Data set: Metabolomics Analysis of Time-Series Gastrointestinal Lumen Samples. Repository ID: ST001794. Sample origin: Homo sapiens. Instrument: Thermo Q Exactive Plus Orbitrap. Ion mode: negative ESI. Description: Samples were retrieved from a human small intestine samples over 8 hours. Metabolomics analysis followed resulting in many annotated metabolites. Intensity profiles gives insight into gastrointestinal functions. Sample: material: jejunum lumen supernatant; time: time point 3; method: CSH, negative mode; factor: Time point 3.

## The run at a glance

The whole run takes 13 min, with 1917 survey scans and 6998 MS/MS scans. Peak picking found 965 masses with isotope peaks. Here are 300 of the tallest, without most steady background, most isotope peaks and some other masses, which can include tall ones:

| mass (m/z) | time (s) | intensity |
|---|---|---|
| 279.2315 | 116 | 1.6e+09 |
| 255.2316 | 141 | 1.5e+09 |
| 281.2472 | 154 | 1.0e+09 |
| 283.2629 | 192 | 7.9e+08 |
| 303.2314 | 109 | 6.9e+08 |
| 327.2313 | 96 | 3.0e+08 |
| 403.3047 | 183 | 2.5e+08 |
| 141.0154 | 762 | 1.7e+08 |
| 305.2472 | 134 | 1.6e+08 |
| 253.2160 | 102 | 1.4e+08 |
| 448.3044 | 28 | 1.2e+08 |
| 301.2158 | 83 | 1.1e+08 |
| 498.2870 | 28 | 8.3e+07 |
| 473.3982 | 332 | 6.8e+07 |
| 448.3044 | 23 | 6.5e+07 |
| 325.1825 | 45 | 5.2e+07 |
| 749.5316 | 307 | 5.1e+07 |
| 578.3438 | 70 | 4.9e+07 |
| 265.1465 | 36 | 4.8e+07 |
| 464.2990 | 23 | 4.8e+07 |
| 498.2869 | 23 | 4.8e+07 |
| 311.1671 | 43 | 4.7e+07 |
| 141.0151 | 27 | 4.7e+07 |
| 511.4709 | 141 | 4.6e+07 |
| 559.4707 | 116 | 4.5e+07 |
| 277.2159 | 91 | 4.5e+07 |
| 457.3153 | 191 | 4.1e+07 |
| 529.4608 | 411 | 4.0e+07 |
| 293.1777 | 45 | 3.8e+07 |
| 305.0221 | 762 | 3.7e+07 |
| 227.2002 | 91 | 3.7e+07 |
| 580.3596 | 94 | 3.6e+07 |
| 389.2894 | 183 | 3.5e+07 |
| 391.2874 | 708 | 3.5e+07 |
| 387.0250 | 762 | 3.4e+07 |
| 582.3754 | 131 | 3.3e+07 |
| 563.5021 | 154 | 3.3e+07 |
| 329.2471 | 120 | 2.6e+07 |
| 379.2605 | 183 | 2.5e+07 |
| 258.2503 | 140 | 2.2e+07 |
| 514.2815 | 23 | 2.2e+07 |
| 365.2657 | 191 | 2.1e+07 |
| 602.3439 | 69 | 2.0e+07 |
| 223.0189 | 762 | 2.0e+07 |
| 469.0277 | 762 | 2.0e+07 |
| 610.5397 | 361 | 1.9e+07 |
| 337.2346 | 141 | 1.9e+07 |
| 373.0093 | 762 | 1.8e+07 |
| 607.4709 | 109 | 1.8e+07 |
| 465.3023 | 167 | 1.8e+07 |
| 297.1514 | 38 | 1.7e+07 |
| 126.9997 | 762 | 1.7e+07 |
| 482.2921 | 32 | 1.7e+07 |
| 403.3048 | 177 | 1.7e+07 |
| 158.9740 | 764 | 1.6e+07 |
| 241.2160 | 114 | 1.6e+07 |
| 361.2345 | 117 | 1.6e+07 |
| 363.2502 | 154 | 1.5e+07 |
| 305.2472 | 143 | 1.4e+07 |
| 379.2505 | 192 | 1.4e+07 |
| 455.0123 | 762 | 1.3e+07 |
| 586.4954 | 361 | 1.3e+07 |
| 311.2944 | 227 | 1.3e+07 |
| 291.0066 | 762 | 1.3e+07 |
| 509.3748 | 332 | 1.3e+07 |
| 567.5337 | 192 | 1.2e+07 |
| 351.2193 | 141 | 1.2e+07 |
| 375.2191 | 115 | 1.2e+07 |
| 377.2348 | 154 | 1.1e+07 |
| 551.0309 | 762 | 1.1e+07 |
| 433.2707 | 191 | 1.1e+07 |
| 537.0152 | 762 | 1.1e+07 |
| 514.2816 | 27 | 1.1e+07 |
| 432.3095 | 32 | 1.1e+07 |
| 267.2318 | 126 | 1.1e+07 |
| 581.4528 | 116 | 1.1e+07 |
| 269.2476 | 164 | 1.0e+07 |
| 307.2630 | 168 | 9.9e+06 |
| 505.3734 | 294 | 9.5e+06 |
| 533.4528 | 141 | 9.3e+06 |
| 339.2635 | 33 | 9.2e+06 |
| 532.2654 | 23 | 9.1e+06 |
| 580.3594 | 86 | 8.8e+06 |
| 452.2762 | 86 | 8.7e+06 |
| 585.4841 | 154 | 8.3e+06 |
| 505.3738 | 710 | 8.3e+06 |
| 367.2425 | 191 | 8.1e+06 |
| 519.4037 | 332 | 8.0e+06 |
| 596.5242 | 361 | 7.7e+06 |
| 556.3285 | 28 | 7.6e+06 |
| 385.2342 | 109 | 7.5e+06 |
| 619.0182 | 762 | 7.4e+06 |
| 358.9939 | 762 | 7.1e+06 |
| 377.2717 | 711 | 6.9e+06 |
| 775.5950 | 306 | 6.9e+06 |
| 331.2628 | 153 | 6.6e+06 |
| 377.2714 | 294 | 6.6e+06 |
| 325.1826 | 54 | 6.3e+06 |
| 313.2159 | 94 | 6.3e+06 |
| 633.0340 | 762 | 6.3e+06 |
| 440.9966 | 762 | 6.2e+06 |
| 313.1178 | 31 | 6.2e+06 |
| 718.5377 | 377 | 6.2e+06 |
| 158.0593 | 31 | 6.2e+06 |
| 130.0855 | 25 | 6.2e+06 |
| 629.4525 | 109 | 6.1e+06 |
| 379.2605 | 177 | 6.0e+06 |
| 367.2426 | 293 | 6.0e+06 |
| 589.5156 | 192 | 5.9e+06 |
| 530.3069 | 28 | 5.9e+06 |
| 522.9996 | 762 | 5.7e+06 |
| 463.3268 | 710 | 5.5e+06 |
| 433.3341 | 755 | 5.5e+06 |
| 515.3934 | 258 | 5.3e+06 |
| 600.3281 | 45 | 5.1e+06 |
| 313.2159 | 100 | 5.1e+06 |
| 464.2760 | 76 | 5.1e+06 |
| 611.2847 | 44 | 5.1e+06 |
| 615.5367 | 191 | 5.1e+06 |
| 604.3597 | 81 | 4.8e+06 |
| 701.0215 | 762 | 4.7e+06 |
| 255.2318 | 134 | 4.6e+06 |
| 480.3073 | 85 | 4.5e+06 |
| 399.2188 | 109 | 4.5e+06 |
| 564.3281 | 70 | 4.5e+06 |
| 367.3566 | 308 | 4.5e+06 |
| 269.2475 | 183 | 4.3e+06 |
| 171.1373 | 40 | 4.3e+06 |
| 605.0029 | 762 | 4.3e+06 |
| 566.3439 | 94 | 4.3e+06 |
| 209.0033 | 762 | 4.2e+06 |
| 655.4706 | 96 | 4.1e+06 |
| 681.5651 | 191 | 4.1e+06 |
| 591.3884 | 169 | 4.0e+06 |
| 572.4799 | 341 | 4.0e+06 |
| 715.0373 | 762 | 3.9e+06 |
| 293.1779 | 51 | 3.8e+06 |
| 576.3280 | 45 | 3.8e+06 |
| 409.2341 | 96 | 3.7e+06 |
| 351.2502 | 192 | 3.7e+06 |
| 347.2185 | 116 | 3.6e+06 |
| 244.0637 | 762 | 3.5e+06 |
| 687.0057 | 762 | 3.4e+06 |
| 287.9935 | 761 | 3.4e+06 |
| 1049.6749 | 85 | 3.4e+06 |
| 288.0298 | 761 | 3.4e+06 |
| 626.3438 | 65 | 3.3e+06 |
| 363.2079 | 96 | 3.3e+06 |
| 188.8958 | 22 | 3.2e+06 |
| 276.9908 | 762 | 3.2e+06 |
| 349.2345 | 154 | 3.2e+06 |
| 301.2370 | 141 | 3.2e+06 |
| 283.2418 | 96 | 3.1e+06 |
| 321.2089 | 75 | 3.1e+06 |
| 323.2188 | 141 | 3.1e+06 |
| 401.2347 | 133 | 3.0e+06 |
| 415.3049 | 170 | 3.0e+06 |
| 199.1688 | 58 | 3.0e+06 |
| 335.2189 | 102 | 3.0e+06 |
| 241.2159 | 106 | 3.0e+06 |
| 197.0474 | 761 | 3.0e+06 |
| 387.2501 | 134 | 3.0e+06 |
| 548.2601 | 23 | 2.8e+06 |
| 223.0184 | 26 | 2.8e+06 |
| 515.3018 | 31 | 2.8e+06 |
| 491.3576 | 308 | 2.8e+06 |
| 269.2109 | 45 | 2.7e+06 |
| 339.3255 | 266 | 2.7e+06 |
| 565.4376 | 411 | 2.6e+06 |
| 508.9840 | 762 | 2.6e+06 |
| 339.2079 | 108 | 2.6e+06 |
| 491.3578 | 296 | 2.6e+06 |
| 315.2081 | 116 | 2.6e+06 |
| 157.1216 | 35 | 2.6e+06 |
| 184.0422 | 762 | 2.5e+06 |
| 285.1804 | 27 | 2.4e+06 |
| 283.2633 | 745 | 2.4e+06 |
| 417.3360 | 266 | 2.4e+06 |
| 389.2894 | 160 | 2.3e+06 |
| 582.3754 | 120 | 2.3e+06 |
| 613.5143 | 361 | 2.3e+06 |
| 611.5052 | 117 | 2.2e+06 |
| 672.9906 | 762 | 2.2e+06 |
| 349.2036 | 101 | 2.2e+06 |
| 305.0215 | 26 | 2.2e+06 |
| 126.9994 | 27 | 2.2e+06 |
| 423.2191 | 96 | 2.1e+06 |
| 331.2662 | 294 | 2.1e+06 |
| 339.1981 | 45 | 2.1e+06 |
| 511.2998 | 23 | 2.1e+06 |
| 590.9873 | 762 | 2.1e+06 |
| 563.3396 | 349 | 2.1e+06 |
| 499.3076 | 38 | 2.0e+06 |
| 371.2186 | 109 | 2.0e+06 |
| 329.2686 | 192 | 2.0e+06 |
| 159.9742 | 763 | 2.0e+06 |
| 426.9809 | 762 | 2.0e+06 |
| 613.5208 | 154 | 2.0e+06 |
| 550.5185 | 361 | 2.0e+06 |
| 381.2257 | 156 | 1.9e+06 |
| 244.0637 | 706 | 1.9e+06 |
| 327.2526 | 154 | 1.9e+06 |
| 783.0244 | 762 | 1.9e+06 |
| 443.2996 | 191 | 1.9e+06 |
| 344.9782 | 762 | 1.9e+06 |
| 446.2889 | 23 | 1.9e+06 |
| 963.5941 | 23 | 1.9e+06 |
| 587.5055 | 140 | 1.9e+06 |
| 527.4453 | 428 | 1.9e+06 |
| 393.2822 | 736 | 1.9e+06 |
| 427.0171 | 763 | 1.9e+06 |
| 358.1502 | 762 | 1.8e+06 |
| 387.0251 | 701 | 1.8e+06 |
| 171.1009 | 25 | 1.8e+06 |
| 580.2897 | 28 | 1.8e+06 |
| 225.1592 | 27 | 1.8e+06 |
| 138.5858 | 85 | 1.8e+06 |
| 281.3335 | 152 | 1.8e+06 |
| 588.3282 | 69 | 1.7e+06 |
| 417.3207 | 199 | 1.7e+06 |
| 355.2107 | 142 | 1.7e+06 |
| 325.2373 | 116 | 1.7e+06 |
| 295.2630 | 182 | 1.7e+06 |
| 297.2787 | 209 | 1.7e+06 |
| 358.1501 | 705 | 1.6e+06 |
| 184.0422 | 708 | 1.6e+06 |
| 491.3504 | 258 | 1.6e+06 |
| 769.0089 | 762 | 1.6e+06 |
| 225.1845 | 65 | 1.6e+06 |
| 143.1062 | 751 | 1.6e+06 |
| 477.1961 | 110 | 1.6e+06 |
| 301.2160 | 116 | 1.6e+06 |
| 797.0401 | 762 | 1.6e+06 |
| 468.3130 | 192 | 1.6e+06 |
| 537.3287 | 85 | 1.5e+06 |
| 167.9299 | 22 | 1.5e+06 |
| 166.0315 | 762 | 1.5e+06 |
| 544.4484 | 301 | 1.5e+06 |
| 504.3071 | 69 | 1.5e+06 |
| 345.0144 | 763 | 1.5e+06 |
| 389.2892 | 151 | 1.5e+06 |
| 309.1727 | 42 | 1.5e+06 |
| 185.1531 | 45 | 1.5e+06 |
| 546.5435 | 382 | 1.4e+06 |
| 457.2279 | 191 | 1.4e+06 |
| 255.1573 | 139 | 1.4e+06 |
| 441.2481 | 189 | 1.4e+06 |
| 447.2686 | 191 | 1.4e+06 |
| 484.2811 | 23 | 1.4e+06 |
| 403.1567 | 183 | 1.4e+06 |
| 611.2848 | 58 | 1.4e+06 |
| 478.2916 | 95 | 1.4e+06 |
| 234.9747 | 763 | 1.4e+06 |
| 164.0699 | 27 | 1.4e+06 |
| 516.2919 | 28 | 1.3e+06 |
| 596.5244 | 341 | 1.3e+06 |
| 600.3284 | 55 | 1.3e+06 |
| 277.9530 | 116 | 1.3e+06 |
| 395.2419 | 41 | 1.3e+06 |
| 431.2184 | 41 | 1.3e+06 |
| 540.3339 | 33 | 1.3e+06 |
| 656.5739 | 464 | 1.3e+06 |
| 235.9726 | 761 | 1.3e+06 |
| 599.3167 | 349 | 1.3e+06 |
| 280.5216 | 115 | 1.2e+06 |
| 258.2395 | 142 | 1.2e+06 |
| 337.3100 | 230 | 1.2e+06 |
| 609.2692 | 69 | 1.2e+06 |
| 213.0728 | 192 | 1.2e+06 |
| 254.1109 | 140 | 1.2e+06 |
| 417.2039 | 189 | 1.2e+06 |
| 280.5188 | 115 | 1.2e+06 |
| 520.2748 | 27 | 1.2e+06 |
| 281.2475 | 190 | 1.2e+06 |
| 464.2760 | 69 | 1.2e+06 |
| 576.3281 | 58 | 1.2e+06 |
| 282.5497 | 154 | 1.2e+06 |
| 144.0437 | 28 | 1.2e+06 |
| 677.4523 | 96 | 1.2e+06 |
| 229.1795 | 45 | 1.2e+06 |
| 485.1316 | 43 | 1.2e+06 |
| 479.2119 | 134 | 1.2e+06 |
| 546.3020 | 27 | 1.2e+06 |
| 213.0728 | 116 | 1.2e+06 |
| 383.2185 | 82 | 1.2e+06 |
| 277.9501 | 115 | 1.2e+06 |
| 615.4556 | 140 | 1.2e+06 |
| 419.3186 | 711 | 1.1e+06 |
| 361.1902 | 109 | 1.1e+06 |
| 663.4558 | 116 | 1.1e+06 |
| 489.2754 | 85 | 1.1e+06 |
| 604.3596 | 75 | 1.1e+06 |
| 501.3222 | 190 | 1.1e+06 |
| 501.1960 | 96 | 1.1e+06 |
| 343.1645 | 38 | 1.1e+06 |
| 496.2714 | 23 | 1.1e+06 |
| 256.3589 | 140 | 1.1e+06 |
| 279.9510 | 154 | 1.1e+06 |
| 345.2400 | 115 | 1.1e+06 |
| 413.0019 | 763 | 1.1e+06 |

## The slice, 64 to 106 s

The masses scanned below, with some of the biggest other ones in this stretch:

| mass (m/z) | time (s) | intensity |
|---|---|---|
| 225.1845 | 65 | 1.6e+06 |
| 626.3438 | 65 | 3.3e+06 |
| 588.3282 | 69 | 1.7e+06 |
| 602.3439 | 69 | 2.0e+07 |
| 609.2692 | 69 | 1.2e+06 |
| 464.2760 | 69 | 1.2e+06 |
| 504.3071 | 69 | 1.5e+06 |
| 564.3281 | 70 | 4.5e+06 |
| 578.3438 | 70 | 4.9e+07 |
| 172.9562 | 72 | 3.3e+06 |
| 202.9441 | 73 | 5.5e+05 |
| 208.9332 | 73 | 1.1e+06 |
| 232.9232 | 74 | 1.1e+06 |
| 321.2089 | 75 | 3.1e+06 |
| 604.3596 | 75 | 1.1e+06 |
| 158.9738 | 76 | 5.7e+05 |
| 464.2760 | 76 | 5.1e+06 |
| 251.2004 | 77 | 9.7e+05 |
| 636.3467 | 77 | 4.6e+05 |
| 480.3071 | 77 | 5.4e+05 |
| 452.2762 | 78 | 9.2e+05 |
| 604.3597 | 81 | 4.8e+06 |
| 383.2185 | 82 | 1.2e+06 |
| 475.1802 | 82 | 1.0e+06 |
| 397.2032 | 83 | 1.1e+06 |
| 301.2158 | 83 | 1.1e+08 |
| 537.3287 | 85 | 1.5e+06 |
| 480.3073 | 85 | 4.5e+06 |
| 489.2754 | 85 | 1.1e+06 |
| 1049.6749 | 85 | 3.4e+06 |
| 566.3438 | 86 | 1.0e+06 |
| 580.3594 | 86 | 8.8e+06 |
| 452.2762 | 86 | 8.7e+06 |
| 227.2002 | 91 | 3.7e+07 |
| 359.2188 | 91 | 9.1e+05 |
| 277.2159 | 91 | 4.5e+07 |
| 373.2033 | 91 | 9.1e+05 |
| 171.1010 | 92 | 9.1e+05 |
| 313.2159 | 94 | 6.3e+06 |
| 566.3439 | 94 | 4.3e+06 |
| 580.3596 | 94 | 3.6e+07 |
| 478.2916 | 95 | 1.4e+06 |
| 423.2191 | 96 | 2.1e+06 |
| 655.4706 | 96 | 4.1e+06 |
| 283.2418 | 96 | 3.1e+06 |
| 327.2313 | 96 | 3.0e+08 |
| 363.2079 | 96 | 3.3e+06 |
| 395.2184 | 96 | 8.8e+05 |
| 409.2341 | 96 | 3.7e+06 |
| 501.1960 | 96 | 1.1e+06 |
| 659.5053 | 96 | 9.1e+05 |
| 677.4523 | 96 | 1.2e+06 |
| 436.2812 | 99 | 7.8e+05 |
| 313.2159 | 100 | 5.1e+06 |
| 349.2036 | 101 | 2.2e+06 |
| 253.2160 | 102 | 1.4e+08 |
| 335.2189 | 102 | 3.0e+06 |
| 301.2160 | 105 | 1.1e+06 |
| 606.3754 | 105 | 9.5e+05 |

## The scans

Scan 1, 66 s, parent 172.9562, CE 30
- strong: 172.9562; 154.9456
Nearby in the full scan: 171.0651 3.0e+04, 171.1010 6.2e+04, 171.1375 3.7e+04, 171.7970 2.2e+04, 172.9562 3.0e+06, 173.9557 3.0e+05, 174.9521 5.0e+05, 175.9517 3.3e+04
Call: Best ion formula, uncertain: C7H3Cl2O-. Possibly formed in the source.

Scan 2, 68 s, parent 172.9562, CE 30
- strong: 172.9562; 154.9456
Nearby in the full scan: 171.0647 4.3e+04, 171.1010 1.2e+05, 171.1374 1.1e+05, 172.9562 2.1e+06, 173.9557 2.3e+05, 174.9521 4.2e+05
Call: Best ion formula, uncertain: C7H3Cl2O-. Possibly formed in the source.

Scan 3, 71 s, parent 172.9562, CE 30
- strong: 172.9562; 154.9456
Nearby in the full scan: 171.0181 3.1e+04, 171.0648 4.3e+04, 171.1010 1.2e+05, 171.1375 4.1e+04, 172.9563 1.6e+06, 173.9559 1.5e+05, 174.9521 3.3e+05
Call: Best ion formula, uncertain: C7H3Cl2O-. Possibly formed in the source.

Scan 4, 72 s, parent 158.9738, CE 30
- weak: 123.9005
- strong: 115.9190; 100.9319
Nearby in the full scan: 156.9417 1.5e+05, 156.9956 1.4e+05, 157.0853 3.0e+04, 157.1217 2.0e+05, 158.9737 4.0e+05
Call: Likely inorganic or metal-containing ion.

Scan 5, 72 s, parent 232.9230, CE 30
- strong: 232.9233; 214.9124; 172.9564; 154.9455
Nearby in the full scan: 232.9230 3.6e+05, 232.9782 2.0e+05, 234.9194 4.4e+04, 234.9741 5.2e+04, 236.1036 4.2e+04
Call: Likely inorganic or metal-containing ion.

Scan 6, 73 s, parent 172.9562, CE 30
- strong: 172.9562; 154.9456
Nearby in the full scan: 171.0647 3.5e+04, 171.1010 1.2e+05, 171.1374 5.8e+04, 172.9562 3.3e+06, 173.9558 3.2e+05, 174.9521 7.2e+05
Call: Best ion formula, uncertain: C7H3Cl2O-. Possibly formed in the source.

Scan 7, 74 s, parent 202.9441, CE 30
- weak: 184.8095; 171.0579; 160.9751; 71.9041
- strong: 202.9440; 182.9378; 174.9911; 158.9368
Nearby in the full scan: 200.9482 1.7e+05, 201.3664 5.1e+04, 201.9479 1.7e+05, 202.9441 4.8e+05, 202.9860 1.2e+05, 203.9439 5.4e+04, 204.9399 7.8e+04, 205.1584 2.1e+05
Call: Likely inorganic or metal-containing ion.

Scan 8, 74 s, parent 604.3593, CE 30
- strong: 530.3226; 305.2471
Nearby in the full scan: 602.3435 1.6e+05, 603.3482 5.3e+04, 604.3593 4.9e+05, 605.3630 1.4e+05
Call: C30H55NO9P-; most likely C28H52NO7P as [M+CH3COO]-. No structure assigned. Likely class: Glycerophospholipids.
Peak formulas, by exact mass:
  305.2471 = C20H33O2-
  530.3226 = C27H49NO7P- loss of C3H6O2

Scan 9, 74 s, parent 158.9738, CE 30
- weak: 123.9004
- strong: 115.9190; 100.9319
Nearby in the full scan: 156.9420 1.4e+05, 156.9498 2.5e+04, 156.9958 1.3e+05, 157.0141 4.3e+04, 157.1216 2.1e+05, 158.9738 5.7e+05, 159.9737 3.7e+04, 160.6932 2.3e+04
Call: Likely inorganic or metal-containing ion.

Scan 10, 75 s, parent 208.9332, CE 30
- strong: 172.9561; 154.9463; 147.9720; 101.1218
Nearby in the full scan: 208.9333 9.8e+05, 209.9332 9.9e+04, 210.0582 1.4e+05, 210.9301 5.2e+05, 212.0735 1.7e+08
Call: C7H4Cl3O-; most likely C7H5Cl3O as [M-H]-. No structure assigned. A better scan would help confirm this.
Peak formulas, by exact mass:
  172.9561 = C7H3Cl2O- loss of HCl

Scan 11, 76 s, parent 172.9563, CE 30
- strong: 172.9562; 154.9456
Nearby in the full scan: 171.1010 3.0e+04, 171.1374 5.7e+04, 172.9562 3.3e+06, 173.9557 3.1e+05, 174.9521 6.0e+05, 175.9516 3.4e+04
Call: Best ion formula, uncertain: C7H3Cl2O-. Possibly formed in the source.

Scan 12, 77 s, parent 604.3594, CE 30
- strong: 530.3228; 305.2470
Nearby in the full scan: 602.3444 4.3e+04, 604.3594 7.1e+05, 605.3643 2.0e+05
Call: C30H55NO9P-; most likely C28H52NO7P as [M+CH3COO]-. No structure assigned. Likely class: Glycerophospholipids.
Peak formulas, by exact mass:
  305.2470 = C20H33O2-
  530.3228 = C27H49NO7P- loss of C3H6O2

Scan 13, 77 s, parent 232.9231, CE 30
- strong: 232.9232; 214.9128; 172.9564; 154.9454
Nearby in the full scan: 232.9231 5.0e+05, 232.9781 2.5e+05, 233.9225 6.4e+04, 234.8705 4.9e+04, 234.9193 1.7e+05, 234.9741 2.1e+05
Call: Likely inorganic or metal-containing ion.

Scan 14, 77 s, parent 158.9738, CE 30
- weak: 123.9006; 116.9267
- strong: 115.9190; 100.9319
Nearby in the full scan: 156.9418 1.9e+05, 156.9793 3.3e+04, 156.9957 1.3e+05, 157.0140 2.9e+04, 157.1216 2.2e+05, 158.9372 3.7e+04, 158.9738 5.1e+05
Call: Likely inorganic or metal-containing ion.

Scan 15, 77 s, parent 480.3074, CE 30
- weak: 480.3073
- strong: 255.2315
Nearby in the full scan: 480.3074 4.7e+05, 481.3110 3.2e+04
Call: C23H47NO7P-; most likely C23H48NO7P as [M-H]-. No structure assigned. Likely class: Glycerophospholipids.
Peak formulas, by exact mass:
  255.2315 = C16H31O2-
  480.3073 = C23H47NO7P- (precursor)

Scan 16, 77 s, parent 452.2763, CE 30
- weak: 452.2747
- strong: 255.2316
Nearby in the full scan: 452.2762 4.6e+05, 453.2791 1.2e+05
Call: Probably LPE 16:0, C21H44NO7P, as [M-H]-.
Peak formulas, by exact mass:
  255.2316 = C16H31O2-
  452.2747 = C21H43NO7P- (precursor)

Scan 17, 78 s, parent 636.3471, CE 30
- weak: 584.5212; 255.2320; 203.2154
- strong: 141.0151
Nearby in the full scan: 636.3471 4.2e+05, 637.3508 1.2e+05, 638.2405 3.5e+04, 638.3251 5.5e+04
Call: Ranked ion formulas (unconfirmed): C32H50N3O10-, score 0.13. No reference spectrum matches.

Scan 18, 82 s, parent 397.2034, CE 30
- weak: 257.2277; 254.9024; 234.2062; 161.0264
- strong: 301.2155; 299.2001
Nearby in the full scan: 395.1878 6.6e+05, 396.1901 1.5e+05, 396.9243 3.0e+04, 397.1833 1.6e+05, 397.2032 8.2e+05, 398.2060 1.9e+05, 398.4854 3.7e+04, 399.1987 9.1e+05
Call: Ranked ion formulas (unconfirmed): C21H33O5S-, score 0.17. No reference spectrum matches.

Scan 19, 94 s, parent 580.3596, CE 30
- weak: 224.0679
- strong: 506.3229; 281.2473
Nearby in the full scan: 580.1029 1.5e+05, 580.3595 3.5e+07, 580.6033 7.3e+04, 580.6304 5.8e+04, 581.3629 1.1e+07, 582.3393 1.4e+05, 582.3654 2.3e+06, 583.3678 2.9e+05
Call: Ion formula C28H55NO9P-; adduct and structure open. Likely class: Glycerophospholipids.
Peak formulas, by exact mass:
  224.0679 = C7H15NO5P-
  281.2473 = C18H33O2-
  506.3229 = C25H49NO7P- loss of C3H6O2

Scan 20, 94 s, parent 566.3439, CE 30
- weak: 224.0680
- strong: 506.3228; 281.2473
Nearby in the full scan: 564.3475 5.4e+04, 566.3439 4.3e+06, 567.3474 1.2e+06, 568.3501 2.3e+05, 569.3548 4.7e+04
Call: lysophosphatidylcholine; LPC 18:1; C26H52NO7P; [M+HCOO]-.
Peak formulas, by exact mass:
  224.0680 = C7H15NO5P-
  281.2473 = C18H33O2-
  506.3228 = C25H49NO7P- loss of C2H4O2

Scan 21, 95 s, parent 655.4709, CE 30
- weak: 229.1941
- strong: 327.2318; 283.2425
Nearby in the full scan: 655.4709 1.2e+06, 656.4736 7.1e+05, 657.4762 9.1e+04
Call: Ion formula C44H63O4-; adduct and structure open. Likely class: Fatty Acyls.
Peak formulas, by exact mass:
  229.1941 = C17H25-
  283.2425 = C21H31-
  327.2318 = C22H31O2-

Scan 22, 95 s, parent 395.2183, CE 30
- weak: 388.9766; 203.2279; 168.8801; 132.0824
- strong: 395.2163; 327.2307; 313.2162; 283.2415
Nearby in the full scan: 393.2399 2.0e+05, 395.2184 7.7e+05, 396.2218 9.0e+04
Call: Tentatively the lipid FA 22:6 (C22H32O2, [M-H+HCOONa]-). Another ion of the same compound would help confirm this.
Peak formulas, by exact mass:
  283.2415 = C21H31-
  313.2162 = C21H29O2- loss of C2H3NaO2
  327.2307 = C22H31O2- loss of CHNaO2
  395.2163 = C23H32NaO4- (precursor)

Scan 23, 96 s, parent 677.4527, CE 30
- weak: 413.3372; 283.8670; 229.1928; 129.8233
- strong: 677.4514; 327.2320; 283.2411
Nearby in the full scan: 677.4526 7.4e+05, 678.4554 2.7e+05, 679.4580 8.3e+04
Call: Appears at about the same time as scan 22, and together they fit one molecule, C22H32O2, as [M-H+HCOONa]- there and [2M+Na-2H]- here. Going by this scan only: Tentatively the lipid PA O-36:6 (C39H67O7P, [M-H]-).
Peak formulas, by exact mass:
  283.2411 = C21H31-
  327.2320 = C22H31O2-
  677.4514 = C39H66O7P- (precursor)

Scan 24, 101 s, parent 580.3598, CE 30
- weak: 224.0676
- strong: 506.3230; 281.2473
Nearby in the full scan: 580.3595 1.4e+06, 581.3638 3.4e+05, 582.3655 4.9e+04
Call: Elutes with scan 20, and together they fit one molecule, C26H52NO7P, as [M+HCOO]- there and [M+CH3COO]- here. Tentatively the lipid LPC 18:1 (C26H52NO7P, [M+CH3COO]-).
Peak formulas, by exact mass:
  224.0676 = C7H15NO5P-
  281.2473 = C18H33O2-
  506.3230 = C25H49NO7P- loss of C3H6O2

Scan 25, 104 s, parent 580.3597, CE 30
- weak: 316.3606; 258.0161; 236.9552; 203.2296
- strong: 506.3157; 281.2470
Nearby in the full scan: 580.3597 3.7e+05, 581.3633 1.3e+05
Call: Comes out with scan 20, and the two masses fit one molecule, C26H52NO7P, as [M+HCOO]- there and [M+CH3COO]- here. Tentatively the lipid LPC 18:1 (C26H52NO7P, [M+CH3COO]-).
Peak formulas, by exact mass:
  258.0161 = C9H9NO6P-
  281.2470 = C18H33O2-

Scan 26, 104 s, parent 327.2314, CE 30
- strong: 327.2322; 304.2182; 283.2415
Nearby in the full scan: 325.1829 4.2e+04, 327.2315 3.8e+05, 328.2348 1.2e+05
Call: Appears at about the same time as scan 22, and the two masses fit one molecule, C22H32O2, as [M-H+HCOONa]- there and [M-H]- here. That would make the ion C22H31O2-.
Peak formulas, by exact mass:
  283.2415 = C21H31- loss of CO2
  327.2322 = C22H31O2- (precursor)

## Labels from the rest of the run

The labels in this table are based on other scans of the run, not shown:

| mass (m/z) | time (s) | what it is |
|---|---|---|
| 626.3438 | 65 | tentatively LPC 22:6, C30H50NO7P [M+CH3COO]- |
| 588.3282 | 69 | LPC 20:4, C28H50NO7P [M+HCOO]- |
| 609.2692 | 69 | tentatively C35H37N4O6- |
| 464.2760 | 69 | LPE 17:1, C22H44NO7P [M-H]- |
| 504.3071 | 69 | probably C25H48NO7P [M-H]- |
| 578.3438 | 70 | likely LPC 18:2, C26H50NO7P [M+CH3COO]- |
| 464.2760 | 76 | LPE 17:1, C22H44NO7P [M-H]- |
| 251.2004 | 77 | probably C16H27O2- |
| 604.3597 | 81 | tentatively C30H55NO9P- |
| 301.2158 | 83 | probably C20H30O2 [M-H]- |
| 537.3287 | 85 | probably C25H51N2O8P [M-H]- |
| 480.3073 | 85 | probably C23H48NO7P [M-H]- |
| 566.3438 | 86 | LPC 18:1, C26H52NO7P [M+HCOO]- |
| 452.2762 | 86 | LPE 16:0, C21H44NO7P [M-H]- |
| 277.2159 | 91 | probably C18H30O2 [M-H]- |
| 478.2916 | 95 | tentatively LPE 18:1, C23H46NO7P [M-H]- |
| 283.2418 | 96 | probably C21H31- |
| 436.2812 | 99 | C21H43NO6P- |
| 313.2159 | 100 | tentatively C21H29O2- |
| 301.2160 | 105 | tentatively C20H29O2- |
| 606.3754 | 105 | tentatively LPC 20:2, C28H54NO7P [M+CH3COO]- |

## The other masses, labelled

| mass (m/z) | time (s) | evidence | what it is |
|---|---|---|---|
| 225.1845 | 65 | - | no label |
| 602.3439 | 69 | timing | probably [M+CH3COO]- of the molecule that gives 588.3282 (LPC 20:4) |
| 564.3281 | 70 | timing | probably [M+HCOO]- of the molecule that gives 578.3438 (likely LPC 18:2) |
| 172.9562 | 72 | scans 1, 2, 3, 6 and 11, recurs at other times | tentatively C7H3Cl2O- (perhaps background, or a peak's tail) |
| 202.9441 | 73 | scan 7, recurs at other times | probably an inorganic or metal-containing ion (perhaps background, or a peak's tail) |
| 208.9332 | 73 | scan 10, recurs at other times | probably C7H5Cl3O [M-H]- (perhaps background, or a peak's tail) |
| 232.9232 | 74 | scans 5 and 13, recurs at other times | probably an inorganic or metal-containing ion (perhaps background, or a peak's tail) |
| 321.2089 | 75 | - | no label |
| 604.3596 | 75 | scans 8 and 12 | probably C28H52NO7P [M+CH3COO]- |
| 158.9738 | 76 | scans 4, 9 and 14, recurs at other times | probably an inorganic or metal-containing ion (perhaps background, or a peak's tail) |
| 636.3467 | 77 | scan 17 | no label |
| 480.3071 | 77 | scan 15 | probably C23H48NO7P [M-H]- |
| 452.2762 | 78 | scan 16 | likely LPE 16:0, C21H44NO7P [M-H]- |
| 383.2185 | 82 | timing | probably [M-H+CH3COONa]- of the molecule that gives 301.2158 (C20H30O2) |
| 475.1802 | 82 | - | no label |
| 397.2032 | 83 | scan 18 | no label |
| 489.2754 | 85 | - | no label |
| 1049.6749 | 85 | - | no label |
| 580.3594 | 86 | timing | probably [M+CH3COO]- of the molecule that gives 566.3438 (LPC 18:1) |
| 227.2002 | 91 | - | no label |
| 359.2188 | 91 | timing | probably [M-H+CH3COONa]- of the molecule that gives 277.2159 (C18H30O2) |
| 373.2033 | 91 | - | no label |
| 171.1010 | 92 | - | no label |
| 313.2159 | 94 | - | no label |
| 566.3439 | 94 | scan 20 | LPC 18:1, C26H52NO7P [M+HCOO]- |
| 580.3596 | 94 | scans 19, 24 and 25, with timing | probably [M+CH3COO]- of the molecule that gives 566.3439 (LPC 18:1) |
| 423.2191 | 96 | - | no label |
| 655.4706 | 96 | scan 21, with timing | probably [2M-H]- of the molecule that gives 395.2184 (tentatively FA 22:6) |
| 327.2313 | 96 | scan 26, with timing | probably [M-H]- of the molecule that gives 395.2184 (tentatively FA 22:6) |
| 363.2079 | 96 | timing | probably [M+Cl]- of the molecule that gives 395.2184 (tentatively FA 22:6) |
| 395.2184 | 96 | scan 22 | tentatively FA 22:6, C22H32O2 [M-H+HCOONa]- |
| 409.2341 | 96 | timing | probably [M-H+CH3COONa]- of the molecule that gives 395.2184 (tentatively FA 22:6) |
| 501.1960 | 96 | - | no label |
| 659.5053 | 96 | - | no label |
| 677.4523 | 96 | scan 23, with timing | tentatively PA O-36:6, C39H67O7P [M-H]-, though it may just be [2M+Na-2H]- of the molecule that gives 395.2184 (tentatively FA 22:6) |
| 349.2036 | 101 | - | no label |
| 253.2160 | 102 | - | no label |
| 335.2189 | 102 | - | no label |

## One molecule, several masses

- At 69 s, 2 masses probably come from one molecule, LPC 20:4 (C28H50NO7P): 588.3282 [M+HCOO]- and 602.3439 [M+CH3COO]-.
- At 70 s, 2 masses probably come from one molecule, likely LPC 18:2 (C26H50NO7P): 578.3438 [M+CH3COO]- and 564.3281 [M+HCOO]-.
- At 83 s, 2 masses probably come from one molecule, C20H30O2: 301.2158 [M-H]- and 383.2185 [M-H+CH3COONa]-.
- At 86 s, 2 masses probably come from one molecule, LPC 18:1 (C26H52NO7P): 566.3438 [M+HCOO]- and 580.3594 [M+CH3COO]-.
- At 91 s, 2 masses probably come from one molecule, C18H30O2: 277.2159 [M-H]- and 359.2188 [M-H+CH3COONa]-.
- At 94 s, 2 masses probably come from one molecule, LPC 18:1 (C26H52NO7P): 566.3439 [M+HCOO]- and 580.3596 [M+CH3COO]-.
- At 96 s, 5 masses probably come from one molecule, tentatively FA 22:6 (C22H32O2): 395.2184 [M-H+HCOONa]-, 327.2313 [M-H]-, 363.2079 [M+Cl]-, 409.2341 [M-H+CH3COONa]- and 655.4706 [2M-H]-.